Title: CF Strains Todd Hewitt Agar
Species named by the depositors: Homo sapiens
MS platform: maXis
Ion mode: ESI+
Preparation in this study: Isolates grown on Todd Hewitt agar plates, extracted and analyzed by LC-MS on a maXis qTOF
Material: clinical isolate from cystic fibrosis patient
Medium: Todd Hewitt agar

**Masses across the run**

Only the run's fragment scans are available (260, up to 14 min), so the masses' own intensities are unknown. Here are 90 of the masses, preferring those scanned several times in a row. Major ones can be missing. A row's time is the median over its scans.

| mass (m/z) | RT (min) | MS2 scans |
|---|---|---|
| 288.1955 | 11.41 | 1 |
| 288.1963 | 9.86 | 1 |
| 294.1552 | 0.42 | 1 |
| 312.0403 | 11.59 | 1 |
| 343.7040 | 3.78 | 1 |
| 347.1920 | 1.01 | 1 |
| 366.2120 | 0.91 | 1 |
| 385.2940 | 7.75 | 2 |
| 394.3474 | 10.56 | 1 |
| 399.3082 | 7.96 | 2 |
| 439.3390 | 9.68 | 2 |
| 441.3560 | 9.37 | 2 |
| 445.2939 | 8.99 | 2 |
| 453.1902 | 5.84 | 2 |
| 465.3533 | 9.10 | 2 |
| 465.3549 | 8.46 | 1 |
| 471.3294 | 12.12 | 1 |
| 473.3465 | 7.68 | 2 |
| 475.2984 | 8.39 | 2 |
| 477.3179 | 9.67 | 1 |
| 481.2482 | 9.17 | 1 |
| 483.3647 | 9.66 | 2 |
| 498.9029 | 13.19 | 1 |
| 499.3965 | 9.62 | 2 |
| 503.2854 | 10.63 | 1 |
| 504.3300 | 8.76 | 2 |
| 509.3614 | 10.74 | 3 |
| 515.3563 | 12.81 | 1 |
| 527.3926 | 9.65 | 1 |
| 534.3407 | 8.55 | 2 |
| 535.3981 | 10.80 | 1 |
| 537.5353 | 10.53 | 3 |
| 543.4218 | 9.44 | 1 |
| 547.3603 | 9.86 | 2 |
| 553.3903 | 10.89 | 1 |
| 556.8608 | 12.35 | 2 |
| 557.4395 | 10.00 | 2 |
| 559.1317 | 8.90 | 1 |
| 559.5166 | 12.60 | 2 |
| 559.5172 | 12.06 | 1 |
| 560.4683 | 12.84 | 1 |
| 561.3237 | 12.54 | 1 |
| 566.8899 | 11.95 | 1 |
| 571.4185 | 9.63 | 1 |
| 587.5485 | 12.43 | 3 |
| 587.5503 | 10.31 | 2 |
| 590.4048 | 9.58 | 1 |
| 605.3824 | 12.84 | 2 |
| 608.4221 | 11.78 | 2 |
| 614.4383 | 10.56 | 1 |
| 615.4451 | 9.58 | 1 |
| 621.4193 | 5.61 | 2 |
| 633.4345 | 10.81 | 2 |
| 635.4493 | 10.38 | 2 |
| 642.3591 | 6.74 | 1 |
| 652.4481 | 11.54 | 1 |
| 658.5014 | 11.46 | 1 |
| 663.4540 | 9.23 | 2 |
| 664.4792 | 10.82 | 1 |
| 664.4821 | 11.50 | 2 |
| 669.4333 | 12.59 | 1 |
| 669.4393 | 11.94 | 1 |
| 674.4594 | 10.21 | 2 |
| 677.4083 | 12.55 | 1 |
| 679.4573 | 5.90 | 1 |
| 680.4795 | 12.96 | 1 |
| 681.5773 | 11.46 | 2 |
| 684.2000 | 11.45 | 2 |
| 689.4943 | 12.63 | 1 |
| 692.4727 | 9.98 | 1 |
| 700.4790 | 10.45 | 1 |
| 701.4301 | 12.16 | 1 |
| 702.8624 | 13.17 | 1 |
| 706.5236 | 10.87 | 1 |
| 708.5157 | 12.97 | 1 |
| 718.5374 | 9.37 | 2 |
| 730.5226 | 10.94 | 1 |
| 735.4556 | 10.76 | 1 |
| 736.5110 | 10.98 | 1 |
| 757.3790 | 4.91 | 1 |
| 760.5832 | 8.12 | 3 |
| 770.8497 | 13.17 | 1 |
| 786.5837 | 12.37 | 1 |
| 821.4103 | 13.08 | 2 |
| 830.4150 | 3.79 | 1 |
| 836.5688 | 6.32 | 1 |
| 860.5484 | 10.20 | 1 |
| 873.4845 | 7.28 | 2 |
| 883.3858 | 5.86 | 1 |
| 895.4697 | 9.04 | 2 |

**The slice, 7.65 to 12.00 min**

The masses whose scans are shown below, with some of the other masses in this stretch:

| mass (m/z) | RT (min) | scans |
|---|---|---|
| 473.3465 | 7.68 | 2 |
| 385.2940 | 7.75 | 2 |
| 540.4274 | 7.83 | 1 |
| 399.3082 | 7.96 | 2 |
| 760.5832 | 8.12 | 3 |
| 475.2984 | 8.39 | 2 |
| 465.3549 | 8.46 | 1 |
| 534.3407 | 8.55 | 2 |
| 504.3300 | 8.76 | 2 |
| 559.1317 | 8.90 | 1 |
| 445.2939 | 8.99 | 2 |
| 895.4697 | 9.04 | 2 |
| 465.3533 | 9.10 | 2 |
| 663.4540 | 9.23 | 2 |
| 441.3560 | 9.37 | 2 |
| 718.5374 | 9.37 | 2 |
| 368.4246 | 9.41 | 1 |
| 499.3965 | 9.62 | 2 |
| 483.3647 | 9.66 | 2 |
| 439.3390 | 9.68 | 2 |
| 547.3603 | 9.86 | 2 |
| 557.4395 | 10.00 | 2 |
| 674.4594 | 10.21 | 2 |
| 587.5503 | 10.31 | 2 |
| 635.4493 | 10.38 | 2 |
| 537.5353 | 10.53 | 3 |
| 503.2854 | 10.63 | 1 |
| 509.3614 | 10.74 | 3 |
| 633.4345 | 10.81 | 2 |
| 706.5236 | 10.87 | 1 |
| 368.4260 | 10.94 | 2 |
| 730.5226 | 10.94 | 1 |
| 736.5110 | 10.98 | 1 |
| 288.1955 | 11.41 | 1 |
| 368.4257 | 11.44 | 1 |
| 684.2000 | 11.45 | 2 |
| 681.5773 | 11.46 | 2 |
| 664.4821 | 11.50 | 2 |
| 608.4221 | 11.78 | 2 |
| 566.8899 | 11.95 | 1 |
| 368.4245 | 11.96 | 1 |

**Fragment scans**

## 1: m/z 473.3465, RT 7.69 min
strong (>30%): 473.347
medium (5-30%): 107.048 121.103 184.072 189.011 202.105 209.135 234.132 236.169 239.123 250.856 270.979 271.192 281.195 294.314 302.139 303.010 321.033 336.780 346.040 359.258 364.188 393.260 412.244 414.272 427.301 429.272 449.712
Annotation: Mass differences fit C2H6O to 427.301, C3H9N to 414.272.

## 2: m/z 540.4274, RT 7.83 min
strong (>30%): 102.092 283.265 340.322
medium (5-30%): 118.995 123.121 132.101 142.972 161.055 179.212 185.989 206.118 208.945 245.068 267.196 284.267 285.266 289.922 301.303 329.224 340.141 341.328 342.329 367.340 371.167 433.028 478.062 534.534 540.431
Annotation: Tentative composition C31H58NO6+.

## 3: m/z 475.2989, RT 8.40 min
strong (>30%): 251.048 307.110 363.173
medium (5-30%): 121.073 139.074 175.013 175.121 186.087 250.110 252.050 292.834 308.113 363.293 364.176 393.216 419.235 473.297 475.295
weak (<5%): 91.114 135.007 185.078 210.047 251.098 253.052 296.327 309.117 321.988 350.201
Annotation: Tentative composition C28H44O4P+.

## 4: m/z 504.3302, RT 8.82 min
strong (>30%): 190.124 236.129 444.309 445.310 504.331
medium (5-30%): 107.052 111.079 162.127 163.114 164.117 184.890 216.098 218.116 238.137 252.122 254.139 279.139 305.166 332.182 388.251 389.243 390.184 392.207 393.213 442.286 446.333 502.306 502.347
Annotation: Tentative composition C27H47NNaO6+.
Fragment ions: 111.079: C7H11O+ | 162.127: C11H16N+ | 216.098: C11H15NNaO2+ | 236.129: C13H18NO3+ | 252.122: C13H18NO4+ | 254.139: C13H20NO4+ | 332.182: C17H27NNaO4+ | 504.331: C27H47NNaO6+ precursor

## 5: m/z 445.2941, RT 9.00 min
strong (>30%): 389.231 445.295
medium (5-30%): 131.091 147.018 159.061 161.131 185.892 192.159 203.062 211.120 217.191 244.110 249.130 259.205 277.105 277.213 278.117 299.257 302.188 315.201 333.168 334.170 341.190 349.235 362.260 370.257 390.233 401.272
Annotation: Tentative composition C25H42NaO5+. This ion alone may not settle the call.

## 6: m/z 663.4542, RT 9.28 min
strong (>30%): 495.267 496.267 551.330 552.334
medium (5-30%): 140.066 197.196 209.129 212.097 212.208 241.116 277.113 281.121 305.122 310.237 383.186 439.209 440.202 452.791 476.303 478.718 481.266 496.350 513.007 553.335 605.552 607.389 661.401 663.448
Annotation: Tentatively Tris(2,4-di-tert-butylphenyl)phosphate, CC(C)(C)c1ccc(OP(=O)(Oc2ccc(C(C)(C)C)cc2C(C)(C)C)Oc2ccc(C(C)(C)C)cc2C(C)(C)C)c(C(C)(C)C)c1 or a related isomer (C42H63O4P, [M+H]+).

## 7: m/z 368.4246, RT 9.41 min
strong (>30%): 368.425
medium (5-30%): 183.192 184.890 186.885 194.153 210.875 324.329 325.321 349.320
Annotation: Tentative composition C25H54N+.

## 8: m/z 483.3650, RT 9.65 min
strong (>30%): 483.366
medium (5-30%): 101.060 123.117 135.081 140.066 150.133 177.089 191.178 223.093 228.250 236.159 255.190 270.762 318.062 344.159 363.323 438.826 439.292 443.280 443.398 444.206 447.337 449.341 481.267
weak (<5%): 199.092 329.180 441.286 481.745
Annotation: Tentative composition C26H52NaO6+. This ion alone may not settle the call.

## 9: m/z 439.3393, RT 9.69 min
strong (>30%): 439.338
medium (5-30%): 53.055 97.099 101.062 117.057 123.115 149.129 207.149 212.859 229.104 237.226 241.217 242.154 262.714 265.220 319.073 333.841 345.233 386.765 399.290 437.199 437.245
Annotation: Tentative composition C24H48NaO5+. This ion alone may not settle the call.

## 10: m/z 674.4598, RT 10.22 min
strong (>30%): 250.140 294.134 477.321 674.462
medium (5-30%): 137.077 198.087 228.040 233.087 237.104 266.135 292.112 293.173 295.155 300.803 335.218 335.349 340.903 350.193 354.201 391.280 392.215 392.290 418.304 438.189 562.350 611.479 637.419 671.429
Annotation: Formula candidates: C37H65NNaO8+ 0.09.

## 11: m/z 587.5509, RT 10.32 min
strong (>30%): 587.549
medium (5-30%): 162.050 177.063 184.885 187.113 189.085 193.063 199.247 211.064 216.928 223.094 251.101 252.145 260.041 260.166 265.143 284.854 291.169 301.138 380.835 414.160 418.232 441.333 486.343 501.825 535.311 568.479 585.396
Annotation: Tentative composition C36H72N2NaO2+. This ion alone may not settle the call.

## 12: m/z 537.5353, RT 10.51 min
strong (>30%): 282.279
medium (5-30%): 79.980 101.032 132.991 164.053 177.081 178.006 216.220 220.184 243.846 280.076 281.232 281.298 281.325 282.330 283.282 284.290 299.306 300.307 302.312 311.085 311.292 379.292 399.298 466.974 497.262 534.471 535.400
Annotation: Tentative composition C34H69N2O2+.
Fragment ions: 282.279: C18H36NO+ | 299.306: C18H39N2O+ | 311.292: C20H39O2+
Candidates for C34H68N2O2 [M+H]+, with the chance of each: 0.20 N-[2-(hexadecanoylamino)ethyl]hexadecanamide, CCCCCCCCCCCCCCCC(=O)NCCNC(=O)CCCCCCCCCCCCCCC | 0.03 2-hexyl-N-[2-(2-hexyldecanoylamino)ethyl]decanamide, CCCCCCCCC(CCCCCC)C(=O)NCCNC(=O)C(CCCCCC)CCCCCCCC | 0.77 not listed

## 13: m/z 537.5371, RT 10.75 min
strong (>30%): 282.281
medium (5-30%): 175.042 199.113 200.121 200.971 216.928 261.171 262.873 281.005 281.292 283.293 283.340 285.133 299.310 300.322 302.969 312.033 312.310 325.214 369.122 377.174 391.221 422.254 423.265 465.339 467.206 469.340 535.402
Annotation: Tentative composition C34H69N2O2+. This scan alone may not settle the call.

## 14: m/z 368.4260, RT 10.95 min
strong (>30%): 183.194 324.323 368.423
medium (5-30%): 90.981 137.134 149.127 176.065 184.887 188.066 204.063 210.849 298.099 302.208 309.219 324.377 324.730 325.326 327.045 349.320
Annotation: Tentative composition C25H54N+. This scan alone may not settle the call. Some main peaks are unassigned, so the spectrum may be mixed.

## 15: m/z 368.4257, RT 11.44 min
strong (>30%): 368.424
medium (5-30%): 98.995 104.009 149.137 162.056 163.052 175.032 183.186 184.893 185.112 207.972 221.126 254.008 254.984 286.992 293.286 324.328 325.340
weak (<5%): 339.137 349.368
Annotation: Tentative composition C25H54N+. This scan alone may not settle the call.

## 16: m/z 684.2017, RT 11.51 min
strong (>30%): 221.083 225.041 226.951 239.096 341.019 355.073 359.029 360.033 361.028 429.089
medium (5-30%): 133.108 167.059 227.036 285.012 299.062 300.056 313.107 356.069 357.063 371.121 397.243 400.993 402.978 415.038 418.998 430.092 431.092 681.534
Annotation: Likely siloxane background ion. This scan alone may not settle the call.

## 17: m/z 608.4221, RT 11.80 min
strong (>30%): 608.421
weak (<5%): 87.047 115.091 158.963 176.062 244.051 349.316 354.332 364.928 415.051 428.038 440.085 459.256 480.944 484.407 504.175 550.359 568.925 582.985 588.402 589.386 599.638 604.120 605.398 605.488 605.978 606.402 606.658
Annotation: Tentative composition C38H55N3NaO2+. This ion alone may not settle the call.

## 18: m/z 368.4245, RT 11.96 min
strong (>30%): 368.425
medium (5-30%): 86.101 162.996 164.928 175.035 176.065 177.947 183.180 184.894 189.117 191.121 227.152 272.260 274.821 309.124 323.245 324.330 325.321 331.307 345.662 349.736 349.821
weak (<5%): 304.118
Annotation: Tentative composition C25H54N+. This scan alone may not settle the call.

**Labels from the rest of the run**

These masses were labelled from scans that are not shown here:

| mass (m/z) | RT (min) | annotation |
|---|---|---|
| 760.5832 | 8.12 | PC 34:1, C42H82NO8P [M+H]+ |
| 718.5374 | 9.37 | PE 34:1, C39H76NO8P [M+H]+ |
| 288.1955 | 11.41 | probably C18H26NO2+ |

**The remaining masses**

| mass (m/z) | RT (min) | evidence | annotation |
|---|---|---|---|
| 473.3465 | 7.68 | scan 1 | unknown |
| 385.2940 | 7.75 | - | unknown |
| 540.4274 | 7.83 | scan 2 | tentatively C31H58NO6+ |
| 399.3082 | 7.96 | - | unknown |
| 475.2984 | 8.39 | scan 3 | tentatively C28H44O4P+ |
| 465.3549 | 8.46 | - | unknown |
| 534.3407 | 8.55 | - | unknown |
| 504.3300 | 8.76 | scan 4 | tentatively C27H47NNaO6+ |
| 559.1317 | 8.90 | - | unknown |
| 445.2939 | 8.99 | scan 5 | tentatively C25H42NaO5+ |
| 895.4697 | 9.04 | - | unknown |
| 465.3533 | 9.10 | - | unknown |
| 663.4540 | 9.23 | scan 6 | tentatively Tris(2,4-di-tert-butylphenyl)phosphate or an isomer, C42H63O4P [M+H]+, usually a lab contaminant |
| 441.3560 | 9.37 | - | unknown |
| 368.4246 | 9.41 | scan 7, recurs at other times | tentatively C25H54N+ (perhaps background, or a peak's tail) |
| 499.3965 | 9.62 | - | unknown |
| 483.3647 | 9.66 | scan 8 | tentatively C26H52NaO6+, in a PEG-type series, so probably a contaminant |
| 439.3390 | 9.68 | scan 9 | tentatively C24H48NaO5+, in a PEG-type series, so probably a contaminant |
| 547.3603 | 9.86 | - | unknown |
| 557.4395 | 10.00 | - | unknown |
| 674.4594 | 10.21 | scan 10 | unknown |
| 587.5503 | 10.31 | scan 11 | tentatively C36H72N2NaO2+ |
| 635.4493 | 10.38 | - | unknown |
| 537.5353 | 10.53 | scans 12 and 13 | tentatively C34H69N2O2+ |
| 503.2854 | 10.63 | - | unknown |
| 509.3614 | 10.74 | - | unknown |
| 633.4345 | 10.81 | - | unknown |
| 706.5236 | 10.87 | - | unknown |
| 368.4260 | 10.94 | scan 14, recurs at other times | tentatively C25H54N+ (the spectrum may be mixed) (perhaps background, or a peak's tail) |
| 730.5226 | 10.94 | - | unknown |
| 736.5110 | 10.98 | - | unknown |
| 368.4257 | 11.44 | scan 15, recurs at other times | tentatively C25H54N+ (perhaps background, or a peak's tail) |
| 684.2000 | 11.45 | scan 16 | probably a siloxane background ion |
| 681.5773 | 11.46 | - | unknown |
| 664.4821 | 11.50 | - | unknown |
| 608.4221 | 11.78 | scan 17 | tentatively C38H55N3NaO2+ |
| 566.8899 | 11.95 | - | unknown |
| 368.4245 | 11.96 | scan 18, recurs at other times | tentatively C25H54N+ (perhaps background, or a peak's tail) |